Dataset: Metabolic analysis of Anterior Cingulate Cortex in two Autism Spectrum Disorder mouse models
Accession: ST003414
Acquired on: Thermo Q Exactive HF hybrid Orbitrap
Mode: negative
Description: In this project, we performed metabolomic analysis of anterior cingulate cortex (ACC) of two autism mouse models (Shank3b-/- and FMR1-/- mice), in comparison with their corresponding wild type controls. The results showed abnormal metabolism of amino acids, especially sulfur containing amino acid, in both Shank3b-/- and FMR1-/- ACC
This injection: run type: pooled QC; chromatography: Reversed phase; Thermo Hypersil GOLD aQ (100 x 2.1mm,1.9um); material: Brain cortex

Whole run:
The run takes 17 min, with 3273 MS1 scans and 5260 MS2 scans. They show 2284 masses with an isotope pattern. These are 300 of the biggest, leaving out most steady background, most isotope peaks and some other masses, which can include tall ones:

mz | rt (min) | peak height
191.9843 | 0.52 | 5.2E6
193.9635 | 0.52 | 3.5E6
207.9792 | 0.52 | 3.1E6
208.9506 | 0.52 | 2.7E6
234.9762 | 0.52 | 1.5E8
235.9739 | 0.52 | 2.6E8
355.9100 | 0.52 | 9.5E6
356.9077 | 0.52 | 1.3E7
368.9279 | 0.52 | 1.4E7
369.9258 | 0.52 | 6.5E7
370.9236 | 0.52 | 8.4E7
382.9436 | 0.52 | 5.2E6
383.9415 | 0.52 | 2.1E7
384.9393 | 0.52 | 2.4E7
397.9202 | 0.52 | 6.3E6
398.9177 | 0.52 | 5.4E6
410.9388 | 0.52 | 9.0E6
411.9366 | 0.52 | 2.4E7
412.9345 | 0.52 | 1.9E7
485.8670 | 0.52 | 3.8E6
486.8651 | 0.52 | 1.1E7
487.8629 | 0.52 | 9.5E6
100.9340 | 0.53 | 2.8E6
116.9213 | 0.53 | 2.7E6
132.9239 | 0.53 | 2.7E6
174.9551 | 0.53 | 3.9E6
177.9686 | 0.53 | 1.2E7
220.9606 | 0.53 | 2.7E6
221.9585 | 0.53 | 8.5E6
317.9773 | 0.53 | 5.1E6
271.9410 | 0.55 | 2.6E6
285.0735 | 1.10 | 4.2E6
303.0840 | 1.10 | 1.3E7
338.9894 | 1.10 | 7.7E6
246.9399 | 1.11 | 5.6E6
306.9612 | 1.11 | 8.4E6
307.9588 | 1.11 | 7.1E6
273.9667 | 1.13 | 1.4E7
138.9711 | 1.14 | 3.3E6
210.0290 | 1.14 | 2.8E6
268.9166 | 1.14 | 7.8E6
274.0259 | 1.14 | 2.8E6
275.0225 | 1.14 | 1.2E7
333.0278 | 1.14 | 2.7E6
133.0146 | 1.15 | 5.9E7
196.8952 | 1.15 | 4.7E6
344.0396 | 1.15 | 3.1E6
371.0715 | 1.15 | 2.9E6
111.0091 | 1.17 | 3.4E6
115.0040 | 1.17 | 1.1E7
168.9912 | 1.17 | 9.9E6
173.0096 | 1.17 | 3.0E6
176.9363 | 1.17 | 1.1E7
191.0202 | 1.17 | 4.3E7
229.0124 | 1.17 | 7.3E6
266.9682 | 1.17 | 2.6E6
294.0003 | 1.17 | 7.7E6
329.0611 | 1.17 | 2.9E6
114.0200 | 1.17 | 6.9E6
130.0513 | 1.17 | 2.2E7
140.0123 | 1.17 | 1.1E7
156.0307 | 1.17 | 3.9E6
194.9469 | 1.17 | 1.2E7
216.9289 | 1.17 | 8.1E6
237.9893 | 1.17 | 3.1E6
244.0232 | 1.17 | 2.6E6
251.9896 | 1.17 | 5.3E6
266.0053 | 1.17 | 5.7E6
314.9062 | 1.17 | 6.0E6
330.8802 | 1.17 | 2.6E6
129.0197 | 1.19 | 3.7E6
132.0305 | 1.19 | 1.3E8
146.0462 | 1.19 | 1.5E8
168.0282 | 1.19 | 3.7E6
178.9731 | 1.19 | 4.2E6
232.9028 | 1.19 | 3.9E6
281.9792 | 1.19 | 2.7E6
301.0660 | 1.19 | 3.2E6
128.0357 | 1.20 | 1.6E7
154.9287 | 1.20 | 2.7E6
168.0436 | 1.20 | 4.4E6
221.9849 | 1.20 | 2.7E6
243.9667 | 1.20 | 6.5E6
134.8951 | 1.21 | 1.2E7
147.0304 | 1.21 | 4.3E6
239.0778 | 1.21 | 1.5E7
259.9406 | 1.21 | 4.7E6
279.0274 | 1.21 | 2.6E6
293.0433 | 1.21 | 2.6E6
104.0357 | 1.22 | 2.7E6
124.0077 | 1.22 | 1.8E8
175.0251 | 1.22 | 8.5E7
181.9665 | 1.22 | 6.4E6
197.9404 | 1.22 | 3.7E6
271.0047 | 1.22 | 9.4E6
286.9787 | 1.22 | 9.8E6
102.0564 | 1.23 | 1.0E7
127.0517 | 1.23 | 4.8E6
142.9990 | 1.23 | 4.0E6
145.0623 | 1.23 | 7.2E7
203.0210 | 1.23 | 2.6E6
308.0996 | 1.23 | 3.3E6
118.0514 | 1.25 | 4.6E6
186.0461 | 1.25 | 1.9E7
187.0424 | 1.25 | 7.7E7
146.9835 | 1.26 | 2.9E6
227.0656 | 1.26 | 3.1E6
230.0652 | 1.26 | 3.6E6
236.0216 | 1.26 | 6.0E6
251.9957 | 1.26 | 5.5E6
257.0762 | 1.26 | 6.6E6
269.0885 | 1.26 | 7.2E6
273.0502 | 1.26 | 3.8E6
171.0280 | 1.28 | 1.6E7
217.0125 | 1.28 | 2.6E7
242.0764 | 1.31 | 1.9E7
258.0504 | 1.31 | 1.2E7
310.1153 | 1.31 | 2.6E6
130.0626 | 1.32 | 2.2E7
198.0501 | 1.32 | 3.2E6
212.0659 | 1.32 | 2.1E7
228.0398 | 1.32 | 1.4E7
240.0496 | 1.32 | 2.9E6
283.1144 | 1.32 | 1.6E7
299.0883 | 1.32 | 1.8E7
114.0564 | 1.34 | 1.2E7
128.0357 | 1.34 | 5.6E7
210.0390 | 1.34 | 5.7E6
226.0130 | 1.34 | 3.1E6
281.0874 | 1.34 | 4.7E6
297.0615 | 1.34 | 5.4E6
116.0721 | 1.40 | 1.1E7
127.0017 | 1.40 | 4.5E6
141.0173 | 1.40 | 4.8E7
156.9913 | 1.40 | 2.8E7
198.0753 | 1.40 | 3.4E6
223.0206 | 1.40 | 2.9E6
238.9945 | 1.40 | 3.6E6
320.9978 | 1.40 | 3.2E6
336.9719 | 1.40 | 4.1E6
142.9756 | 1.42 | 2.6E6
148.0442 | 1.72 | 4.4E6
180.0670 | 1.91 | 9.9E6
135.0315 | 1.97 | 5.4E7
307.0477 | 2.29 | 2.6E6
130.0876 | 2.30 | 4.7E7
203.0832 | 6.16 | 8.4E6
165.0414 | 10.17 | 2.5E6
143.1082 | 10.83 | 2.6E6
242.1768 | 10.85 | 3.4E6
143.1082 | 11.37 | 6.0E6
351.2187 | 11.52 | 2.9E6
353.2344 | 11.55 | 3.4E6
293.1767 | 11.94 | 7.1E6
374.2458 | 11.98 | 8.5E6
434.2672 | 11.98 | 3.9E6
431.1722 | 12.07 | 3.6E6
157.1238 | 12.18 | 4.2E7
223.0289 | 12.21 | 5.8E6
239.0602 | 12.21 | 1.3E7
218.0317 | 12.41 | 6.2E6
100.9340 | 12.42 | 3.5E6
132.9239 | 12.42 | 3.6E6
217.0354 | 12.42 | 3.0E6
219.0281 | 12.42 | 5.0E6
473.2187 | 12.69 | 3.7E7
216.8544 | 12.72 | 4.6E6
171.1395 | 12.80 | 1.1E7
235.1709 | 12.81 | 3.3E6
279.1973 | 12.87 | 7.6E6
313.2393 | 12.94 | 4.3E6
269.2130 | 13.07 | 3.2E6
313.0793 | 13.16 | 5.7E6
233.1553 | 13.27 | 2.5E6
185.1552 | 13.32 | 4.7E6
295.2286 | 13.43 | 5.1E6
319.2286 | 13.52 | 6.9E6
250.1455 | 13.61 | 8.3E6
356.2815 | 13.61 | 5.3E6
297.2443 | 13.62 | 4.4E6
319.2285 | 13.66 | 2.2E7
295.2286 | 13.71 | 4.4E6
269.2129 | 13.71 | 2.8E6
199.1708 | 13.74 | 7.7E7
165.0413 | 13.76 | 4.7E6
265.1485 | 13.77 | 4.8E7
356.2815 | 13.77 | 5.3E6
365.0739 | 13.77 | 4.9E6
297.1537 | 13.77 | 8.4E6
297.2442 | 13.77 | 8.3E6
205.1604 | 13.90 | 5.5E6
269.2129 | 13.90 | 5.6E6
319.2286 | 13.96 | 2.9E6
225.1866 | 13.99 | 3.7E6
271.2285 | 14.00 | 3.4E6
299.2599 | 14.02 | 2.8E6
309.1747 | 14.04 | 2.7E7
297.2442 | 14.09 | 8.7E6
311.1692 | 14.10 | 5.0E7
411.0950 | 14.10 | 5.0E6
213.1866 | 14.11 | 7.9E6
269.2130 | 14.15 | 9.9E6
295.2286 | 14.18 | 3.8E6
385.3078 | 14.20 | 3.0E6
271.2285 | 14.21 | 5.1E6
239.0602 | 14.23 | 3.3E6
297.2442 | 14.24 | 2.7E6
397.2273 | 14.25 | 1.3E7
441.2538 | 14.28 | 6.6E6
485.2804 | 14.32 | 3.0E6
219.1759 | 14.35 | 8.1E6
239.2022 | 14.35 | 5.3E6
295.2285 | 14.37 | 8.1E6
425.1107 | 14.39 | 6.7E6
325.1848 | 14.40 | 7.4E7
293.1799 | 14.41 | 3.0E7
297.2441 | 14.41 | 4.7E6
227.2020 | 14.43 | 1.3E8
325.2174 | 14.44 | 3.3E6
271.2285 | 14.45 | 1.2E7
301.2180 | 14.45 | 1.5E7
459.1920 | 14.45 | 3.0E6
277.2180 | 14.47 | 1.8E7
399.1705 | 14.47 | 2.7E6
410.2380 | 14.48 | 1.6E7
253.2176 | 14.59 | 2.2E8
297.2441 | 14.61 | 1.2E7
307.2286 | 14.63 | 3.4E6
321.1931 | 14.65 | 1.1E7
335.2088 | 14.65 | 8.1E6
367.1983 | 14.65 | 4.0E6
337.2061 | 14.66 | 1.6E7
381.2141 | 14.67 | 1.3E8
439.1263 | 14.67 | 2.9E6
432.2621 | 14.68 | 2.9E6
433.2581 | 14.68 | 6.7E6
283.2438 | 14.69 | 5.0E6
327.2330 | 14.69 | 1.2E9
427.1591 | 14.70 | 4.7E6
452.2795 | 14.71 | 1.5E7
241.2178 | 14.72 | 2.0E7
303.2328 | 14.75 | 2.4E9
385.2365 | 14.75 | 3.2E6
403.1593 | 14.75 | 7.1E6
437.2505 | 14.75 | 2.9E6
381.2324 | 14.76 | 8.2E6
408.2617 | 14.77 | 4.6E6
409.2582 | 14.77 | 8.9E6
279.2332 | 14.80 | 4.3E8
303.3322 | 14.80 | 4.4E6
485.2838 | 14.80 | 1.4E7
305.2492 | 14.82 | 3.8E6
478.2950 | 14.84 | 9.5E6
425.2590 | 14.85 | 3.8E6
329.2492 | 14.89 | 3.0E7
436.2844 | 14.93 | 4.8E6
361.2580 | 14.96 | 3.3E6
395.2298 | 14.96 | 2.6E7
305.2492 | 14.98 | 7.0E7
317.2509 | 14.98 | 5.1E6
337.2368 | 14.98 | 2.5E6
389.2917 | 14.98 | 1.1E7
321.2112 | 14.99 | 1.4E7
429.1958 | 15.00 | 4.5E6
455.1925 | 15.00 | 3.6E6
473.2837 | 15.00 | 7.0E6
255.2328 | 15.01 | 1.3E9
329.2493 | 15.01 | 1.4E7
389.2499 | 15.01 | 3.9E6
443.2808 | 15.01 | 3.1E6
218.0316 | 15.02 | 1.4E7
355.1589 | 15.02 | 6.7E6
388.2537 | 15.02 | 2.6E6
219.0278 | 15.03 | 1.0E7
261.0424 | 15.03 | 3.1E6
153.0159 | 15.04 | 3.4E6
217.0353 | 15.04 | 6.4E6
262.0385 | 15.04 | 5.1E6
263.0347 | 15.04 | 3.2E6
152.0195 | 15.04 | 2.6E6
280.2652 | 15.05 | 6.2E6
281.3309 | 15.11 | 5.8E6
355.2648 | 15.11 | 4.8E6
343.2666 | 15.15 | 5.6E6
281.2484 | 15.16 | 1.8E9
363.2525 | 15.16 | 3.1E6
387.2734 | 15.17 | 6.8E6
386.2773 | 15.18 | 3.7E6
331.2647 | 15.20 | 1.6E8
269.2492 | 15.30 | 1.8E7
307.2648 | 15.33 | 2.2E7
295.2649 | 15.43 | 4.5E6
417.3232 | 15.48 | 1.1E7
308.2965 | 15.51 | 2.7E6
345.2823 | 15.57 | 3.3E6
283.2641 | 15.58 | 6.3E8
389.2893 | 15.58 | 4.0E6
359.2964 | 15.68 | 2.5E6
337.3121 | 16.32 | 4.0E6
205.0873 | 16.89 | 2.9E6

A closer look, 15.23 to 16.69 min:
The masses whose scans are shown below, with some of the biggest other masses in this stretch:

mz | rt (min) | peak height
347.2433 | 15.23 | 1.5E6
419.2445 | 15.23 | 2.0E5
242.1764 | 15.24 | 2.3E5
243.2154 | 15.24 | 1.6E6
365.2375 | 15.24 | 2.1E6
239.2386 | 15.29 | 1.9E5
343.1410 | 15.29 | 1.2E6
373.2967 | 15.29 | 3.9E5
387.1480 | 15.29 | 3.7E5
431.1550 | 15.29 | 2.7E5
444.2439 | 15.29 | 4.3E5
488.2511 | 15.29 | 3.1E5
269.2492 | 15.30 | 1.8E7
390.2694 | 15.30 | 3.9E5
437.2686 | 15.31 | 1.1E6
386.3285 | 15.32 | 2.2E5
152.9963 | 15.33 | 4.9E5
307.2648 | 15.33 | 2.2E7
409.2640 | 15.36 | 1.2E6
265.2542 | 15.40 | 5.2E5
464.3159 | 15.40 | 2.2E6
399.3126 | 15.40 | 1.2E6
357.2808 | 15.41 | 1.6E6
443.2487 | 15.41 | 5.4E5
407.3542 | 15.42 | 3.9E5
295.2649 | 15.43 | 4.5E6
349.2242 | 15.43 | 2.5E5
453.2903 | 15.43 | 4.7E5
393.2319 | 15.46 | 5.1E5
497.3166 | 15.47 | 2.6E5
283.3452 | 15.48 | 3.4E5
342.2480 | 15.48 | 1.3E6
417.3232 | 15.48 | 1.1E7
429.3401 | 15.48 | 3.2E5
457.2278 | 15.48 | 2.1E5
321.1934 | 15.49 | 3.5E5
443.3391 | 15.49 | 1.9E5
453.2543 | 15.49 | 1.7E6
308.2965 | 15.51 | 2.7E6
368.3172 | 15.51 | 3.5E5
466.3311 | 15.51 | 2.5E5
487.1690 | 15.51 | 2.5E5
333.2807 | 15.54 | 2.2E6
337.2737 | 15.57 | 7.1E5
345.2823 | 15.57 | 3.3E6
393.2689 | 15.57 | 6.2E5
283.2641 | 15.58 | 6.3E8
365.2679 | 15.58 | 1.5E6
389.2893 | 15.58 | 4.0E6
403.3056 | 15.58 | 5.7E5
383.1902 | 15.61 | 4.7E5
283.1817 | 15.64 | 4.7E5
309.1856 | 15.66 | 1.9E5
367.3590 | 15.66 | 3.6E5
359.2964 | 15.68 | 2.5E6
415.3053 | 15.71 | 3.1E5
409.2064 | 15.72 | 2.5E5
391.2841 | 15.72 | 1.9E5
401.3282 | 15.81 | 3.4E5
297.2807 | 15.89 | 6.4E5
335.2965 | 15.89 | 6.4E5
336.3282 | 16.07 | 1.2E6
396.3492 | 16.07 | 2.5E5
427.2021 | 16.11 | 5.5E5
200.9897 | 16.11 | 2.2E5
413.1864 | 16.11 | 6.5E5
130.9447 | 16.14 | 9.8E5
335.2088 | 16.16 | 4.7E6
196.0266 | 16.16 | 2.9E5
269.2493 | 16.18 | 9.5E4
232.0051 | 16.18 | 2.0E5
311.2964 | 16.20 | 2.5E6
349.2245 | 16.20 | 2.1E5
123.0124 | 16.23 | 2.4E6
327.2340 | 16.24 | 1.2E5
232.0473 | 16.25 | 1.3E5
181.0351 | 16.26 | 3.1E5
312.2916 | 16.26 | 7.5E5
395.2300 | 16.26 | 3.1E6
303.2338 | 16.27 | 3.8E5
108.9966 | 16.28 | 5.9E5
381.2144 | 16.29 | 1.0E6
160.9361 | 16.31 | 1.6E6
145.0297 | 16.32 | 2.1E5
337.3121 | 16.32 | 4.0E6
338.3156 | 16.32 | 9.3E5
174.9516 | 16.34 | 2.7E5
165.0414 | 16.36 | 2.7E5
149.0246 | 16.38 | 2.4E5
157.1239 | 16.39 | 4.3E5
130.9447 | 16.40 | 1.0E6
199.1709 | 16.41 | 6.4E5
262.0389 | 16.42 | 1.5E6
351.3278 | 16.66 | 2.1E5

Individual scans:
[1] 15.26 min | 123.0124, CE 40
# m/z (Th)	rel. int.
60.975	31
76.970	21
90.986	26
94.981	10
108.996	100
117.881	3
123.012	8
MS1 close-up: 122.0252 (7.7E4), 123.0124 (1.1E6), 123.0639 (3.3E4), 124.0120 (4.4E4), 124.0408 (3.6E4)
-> Ion formula probably C3H7O3S-. Estimated probability 0.63.
Peak formulas, by exact mass: m/z 123.012 precursor; m/z 108.996 C2H5O3S- (loss of CH2); m/z 94.981 CH3O3S- (loss of C2H4); m/z 90.986 C2H3O2S- (loss of CH4O); m/z 76.970 CHO2S- (loss of C2H6O); m/z 60.975 CHOS- (loss of C2H6O2)

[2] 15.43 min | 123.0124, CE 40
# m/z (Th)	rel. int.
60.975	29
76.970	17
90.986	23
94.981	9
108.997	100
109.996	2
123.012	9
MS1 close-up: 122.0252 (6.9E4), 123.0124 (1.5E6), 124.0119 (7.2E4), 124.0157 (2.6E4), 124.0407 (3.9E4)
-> Ion formula probably C3H7O3S-. Estimated probability 0.63.
Peak formulas, by exact mass: m/z 123.012 precursor; m/z 108.997 C2H5O3S- (loss of CH2); m/z 94.981 CH3O3S- (loss of C2H4); m/z 90.986 C2H3O2S- (loss of CH4O); m/z 76.970 CHO2S- (loss of C2H6O); m/z 60.975 CHOS- (loss of C2H6O2)

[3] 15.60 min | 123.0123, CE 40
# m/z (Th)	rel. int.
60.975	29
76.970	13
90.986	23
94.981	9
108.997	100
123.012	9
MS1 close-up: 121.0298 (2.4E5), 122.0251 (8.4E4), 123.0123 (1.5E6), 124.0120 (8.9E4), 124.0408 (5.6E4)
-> Ion formula probably C3H7O3S-. Estimated probability 0.63.
Peak formulas, by exact mass: m/z 123.012 precursor; m/z 108.997 C2H5O3S- (loss of CH2); m/z 94.981 CH3O3S- (loss of C2H4); m/z 90.986 C2H3O2S- (loss of CH4O); m/z 76.970 CHO2S- (loss of C2H6O); m/z 60.975 CHOS- (loss of C2H6O2)

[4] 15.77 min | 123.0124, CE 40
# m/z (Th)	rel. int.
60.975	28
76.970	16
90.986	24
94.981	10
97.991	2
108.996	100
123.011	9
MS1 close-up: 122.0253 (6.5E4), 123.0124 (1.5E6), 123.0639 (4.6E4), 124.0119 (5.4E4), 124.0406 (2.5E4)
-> Ion formula probably C3H7O3S-. Estimated probability 0.63.
Peak formulas, by exact mass: m/z 123.011 precursor; m/z 108.996 C2H5O3S- (loss of CH2); m/z 94.981 CH3O3S- (loss of C2H4); m/z 90.986 C2H3O2S- (loss of CH4O); m/z 76.970 CHO2S- (loss of C2H6O); m/z 60.975 CHOS- (loss of C2H6O2)

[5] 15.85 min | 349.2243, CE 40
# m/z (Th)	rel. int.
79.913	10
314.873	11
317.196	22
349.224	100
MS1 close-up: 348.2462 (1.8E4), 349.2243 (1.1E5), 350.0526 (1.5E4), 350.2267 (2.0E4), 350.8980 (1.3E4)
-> Ion formula probably C17H33O7-.

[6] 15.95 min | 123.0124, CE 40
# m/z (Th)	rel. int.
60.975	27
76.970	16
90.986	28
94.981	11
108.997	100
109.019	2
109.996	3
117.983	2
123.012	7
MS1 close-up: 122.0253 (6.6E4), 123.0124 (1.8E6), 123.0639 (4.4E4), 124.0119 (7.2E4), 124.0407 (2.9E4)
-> Ion formula probably C3H7O3S-. Estimated probability 0.63.
Peak formulas, by exact mass: m/z 123.012 precursor; m/z 108.997 C2H5O3S- (loss of CH2); m/z 94.981 CH3O3S- (loss of C2H4); m/z 90.986 C2H3O2S- (loss of CH4O); m/z 76.970 CHO2S- (loss of C2H6O); m/z 60.975 CHOS- (loss of C2H6O2)

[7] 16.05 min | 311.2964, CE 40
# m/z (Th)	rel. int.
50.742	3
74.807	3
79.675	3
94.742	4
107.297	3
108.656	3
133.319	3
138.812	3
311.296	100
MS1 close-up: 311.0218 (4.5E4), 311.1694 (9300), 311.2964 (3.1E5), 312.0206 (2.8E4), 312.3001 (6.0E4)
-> Ion formula probably C20H39O2-. A better scan would help confirm this.

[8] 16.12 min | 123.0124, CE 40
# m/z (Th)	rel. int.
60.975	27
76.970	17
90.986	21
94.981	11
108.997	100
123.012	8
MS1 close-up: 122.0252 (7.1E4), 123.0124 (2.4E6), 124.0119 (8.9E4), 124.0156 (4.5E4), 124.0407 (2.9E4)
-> Ion formula probably C3H7O3S-. Estimated probability 0.63.
Peak formulas, by exact mass: m/z 123.012 precursor; m/z 108.997 C2H5O3S- (loss of CH2); m/z 94.981 CH3O3S- (loss of C2H4); m/z 90.986 C2H3O2S- (loss of CH4O); m/z 76.970 CHO2S- (loss of C2H6O); m/z 60.975 CHOS- (loss of C2H6O2)

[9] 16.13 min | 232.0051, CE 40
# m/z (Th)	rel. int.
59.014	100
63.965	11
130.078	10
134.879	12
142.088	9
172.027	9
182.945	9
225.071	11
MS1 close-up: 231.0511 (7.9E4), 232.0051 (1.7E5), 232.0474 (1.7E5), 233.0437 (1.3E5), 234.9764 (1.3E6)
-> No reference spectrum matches. No formula scored well. The spectrum may be mixed.

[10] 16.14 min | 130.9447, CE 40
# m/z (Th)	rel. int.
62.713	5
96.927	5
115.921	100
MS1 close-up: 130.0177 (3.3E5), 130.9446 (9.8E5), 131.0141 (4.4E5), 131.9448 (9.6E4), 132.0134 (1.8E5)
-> Reads as inorganic or metal-containing ion. A better scan would help confirm this. Estimated probability 0.78.

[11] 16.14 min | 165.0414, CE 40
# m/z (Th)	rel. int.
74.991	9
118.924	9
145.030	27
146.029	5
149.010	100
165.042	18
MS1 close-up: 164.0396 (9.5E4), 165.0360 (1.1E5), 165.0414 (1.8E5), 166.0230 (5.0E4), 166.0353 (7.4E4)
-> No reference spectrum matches. Tentative formulas, best first: C6H13OS2- 0.43.

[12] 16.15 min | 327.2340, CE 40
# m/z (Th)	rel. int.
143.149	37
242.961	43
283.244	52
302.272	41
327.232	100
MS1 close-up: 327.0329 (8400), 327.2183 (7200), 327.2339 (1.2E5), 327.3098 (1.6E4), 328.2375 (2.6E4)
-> C22H31O2-; most likely C22H32O2 as [M-H]-. No structure assigned.

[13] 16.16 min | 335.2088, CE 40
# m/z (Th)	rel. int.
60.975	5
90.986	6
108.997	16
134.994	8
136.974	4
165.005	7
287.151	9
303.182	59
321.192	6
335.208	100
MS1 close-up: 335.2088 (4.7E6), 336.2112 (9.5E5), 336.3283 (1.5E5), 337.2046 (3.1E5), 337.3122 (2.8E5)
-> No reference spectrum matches. Tentative formulas, best first: C16H31O7- 0.83. If right, neutral C16H32O7, [M-H]-. Assuming C16H31O7-: fragments: 321.192 C15H29O7-, 303.182 C15H27O6-, 287.151 C14H23O6-, 165.005 C4H5O7-, 134.994 C3H3O6-. Losses from the precursor: CH4O to 303.182.

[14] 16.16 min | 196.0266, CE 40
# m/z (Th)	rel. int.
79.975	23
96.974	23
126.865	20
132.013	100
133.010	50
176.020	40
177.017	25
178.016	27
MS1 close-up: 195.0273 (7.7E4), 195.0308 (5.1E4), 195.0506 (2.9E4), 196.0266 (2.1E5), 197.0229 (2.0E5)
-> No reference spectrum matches. No formula scored well. Losses from the precursor: H2O to 178.016, HF to 176.020.

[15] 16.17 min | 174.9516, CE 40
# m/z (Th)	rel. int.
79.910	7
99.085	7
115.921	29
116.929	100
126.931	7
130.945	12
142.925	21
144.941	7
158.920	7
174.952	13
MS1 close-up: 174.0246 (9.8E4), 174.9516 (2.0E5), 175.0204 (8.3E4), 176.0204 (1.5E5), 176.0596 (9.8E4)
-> Reads as inorganic or metal-containing ion. Estimated probability 0.80. The spectrum may be mixed.

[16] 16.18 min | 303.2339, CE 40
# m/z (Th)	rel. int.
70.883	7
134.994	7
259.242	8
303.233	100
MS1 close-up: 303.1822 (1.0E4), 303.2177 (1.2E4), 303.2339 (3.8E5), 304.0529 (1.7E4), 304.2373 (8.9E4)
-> Ion formula probably C20H31O2-.

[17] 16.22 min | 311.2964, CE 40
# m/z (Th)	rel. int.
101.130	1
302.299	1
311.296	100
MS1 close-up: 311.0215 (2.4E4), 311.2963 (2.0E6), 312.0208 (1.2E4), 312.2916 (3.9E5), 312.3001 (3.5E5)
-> Ion formula probably C20H39O2-. A better scan would help confirm this.

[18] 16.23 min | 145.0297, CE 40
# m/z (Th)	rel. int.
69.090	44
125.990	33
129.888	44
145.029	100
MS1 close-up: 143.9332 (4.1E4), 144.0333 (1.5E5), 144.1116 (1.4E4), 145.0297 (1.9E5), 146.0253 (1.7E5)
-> The ion is C9H5O2-. Much of the strong signal is not assigned to this ion.

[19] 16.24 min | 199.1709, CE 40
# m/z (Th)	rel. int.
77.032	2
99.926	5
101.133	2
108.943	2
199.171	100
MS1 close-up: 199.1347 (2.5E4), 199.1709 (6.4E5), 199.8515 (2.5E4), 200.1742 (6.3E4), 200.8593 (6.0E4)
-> The ion is C12H23O2-.

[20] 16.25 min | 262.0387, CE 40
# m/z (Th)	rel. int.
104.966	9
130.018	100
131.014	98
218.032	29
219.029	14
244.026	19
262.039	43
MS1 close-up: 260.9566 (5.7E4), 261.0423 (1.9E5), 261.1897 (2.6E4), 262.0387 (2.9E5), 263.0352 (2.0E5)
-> Reads as metal adduct ion. Estimated probability 0.60.

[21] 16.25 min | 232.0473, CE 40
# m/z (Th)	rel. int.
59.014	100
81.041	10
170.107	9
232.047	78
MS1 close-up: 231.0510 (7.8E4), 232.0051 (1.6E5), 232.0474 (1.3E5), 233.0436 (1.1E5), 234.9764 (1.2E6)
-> Ion formula probably C8H10NO7-. A better scan would help confirm this. Estimated probability 0.78. The spectrum may be mixed.
Peak formulas, by exact mass: m/z 232.047 precursor; m/z 59.014 C2H3O2-
Structure candidates for C8H11NO7 [M-H]-, most likely first: 2,3-diacetyloxy-4-amino-4-oxobutanoic acid, CC(=O)OC(C(N)=O)C(OC(C)=O)C(=O)O, p=0.17; CC(=O)OC1COC2C(O[N+](=O)[O-])COC12, p=0.04; not listed, p=0.79

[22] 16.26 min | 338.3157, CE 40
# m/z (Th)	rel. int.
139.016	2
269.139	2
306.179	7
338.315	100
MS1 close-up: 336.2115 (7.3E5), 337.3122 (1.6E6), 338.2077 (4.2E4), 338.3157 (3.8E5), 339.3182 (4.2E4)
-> Ion formula probably C22H41O2-. The selected precursor is its M+1 isotope peak.

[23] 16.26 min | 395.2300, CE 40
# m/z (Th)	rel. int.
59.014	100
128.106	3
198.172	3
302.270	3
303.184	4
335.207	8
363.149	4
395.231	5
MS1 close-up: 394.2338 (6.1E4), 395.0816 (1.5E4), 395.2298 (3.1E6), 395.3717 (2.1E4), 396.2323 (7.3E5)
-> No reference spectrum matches. Tentative formulas, best first: C18H35O9- 0.78. Assuming C18H35O9-: assigned product ions: 335.207 C16H31O7-, 59.014 C2H3O2-.

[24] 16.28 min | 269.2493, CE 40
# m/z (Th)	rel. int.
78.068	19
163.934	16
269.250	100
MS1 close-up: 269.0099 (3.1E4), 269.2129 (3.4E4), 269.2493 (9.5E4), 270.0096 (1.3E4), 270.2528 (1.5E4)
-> Ion formula probably C17H33O2-. May be an in-source fragment.

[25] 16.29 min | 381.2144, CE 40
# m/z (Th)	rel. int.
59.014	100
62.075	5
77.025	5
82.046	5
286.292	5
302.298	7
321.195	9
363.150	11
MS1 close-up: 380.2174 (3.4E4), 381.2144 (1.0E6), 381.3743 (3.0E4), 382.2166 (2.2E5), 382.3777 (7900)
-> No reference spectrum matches. Tentative formulas, best first: C17H33O9- 0.57; C18H29N4O5- 0.10. Assuming C17H33O9-: fragments: 77.025 C2H5O3-, 59.014 C2H3O2-.

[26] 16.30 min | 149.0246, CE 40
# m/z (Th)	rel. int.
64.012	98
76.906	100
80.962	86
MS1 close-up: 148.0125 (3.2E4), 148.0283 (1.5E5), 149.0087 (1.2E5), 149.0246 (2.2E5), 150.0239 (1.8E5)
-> The ion is C8H5O3-.

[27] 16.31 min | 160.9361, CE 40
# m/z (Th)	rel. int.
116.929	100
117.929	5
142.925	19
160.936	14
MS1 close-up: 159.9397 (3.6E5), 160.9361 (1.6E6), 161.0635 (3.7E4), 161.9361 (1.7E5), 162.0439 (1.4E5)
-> Reads as inorganic or metal-containing ion. Estimated probability 0.80.

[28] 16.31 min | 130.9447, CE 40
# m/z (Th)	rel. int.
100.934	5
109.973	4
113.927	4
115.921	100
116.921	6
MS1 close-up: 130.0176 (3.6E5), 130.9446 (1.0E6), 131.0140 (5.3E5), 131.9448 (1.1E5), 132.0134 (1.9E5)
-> Reads as inorganic or metal-containing ion. Estimated probability 0.80.

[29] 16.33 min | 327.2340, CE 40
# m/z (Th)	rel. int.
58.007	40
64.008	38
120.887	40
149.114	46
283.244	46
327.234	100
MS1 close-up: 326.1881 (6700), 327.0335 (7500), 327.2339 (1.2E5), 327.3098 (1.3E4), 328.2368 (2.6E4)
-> Ion formula probably C22H31O2-.

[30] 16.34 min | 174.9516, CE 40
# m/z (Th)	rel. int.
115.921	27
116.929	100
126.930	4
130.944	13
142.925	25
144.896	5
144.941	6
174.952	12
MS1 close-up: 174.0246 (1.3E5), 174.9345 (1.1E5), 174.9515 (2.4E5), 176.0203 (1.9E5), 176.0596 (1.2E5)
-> Reads as inorganic or metal-containing ion. Estimated probability 0.80. The spectrum may be mixed.

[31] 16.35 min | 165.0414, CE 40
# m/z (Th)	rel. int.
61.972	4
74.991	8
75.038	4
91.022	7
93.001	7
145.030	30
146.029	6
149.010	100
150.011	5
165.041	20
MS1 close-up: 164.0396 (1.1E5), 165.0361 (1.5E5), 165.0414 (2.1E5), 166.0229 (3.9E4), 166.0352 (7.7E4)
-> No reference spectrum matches. Tentative formulas, best first: C6H13OS2- 0.59. If right, neutral C6H14OS2, [M-H]-. Assuming C6H13OS2-: peaks explained: 149.010 C5H9OS2-, 91.022 C3H7OS-, 74.991 C2H3OS-.

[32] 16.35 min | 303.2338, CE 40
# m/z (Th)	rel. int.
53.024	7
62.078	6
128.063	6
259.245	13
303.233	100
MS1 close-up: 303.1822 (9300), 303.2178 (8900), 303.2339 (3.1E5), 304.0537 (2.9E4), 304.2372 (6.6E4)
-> Ion formula probably C20H31O2-.

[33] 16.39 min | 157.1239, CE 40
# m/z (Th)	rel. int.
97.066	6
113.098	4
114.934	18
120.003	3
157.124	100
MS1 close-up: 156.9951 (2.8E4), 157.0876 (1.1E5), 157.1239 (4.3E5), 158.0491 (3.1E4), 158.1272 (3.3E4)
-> C9H17O2-; most likely C9H18O2 as [M-H]-. No structure assigned.

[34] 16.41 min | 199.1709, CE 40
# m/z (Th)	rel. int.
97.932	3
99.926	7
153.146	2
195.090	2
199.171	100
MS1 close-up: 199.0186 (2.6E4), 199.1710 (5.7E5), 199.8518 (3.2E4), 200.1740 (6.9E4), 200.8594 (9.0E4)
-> The ion is C12H23O2-.

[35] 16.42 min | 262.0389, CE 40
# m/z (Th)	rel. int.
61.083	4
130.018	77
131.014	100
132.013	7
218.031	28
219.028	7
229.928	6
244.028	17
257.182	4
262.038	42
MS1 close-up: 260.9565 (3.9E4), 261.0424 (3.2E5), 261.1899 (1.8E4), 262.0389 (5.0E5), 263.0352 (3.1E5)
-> Reads as metal adduct ion. Estimated probability 0.60.

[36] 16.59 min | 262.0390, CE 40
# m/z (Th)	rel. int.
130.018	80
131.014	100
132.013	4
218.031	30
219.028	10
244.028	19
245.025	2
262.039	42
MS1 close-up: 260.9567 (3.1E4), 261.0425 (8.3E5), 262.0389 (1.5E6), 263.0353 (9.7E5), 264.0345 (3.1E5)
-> Reads as metal adduct ion. Estimated probability 0.60.

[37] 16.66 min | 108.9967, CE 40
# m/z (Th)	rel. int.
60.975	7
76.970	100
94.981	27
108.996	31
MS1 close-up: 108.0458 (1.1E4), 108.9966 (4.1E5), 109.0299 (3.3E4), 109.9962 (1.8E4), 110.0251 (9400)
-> This mass peaks at the same time as that of scan 1, whose fragments include this mass, so it may be a piece formed before the scan. Without that clue: C2H5O3S-; most likely C2H6O3S as [M-H]-. No structure assigned. A better scan would help confirm this. Estimated probability 0.81.
Peak formulas, by exact mass: m/z 108.996 precursor; m/z 94.981 CH3O3S- (loss of CH2); m/z 76.970 CHO2S- (loss of CH4O); m/z 60.975 CHOS- (loss of CH4O2)
Structure candidates for C2H6O3S [M-H]-, most likely first: C=S(=O)(O)OC, p=0.18; Methyl methanesulfonate, COS(C)(=O)=O, p=0.04; not listed, p=0.78

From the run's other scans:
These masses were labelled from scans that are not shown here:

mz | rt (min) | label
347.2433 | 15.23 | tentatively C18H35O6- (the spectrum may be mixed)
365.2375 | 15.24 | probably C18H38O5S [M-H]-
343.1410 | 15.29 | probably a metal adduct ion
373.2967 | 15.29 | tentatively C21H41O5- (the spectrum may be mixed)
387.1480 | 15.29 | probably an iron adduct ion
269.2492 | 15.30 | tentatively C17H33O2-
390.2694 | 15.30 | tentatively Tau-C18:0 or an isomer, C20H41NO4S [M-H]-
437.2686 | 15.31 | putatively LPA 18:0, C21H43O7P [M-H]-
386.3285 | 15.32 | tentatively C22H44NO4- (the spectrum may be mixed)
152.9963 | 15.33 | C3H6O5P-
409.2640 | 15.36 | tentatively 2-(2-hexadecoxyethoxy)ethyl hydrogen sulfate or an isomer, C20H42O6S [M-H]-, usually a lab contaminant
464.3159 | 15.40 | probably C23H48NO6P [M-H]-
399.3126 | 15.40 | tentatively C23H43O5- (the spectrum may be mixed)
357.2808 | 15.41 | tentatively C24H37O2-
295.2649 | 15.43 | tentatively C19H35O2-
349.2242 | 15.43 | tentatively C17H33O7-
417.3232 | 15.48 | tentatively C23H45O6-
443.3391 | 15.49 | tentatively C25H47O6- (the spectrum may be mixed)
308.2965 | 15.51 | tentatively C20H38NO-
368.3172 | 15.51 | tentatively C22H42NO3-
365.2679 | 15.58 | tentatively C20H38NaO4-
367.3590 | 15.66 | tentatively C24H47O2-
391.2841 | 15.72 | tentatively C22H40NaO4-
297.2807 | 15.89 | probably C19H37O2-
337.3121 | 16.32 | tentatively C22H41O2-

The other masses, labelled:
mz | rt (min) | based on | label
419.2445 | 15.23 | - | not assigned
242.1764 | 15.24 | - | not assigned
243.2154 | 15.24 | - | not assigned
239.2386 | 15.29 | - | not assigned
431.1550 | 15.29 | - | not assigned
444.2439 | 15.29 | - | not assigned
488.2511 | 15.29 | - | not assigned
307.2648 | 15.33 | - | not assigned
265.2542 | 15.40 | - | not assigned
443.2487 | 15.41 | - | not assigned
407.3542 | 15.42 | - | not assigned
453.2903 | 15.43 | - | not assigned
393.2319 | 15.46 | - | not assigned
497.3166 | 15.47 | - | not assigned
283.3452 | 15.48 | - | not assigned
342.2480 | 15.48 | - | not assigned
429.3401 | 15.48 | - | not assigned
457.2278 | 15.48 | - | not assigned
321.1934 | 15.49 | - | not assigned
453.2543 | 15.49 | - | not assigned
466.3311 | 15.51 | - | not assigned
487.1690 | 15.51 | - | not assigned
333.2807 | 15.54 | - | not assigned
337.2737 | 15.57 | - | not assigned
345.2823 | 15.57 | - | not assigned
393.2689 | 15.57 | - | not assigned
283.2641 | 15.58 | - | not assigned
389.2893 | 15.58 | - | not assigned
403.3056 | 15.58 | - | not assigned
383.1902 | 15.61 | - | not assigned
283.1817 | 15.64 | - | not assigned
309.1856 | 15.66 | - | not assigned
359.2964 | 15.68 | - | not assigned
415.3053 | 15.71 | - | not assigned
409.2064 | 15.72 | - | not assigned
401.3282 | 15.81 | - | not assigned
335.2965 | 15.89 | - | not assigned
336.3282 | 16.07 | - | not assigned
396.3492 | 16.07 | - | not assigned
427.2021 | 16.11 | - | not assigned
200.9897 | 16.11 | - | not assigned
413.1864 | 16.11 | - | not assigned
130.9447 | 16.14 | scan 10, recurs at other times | probably an inorganic or metal-containing ion (perhaps background, or a peak's tail)
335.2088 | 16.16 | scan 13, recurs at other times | not assigned (perhaps background, or a peak's tail)
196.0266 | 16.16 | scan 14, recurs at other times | not assigned (perhaps background, or a peak's tail)
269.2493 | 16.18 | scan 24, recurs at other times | tentatively C17H33O2- (perhaps background, or a peak's tail)
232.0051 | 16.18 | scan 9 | not assigned
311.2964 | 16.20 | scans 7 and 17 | tentatively C20H39O2-
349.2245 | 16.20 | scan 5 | tentatively C17H33O7-
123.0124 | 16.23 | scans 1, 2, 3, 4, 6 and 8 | tentatively C3H7O3S-
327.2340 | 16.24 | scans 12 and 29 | probably C22H32O2 [M-H]-
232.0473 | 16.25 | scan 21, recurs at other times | tentatively C8H10NO7- (the spectrum may be mixed) (perhaps background, or a peak's tail)
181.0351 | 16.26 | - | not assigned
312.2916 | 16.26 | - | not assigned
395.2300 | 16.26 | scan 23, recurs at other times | not assigned (perhaps background, or a peak's tail)
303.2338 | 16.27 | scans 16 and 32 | tentatively C20H31O2-
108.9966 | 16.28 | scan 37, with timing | C2H5O3S-, probably an in-source fragment of the molecule that gives 123.0124 (tentatively C3H7O3S-)
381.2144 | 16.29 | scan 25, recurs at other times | not assigned (perhaps background, or a peak's tail)
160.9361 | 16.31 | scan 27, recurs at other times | probably an inorganic or metal-containing ion (perhaps background, or a peak's tail)
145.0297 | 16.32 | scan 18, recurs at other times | probably C9H5O2- (the spectrum may be mixed) (perhaps background, or a peak's tail)
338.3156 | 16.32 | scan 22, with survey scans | probably an isotope peak of 337.3121
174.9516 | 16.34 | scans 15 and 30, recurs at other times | probably an inorganic or metal-containing ion (perhaps background, or a peak's tail)
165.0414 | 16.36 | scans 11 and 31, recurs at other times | not assigned (perhaps background, or a peak's tail)
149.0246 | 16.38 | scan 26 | probably C8H5O3-
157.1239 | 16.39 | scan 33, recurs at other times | probably C9H18O2 [M-H]- (perhaps background, or a peak's tail)
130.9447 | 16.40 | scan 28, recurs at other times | probably an inorganic or metal-containing ion (perhaps background, or a peak's tail)
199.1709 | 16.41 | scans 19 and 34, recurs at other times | probably C12H23O2- (perhaps background, or a peak's tail)
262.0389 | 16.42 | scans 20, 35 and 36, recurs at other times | probably a metal adduct ion (perhaps background, or a peak's tail)
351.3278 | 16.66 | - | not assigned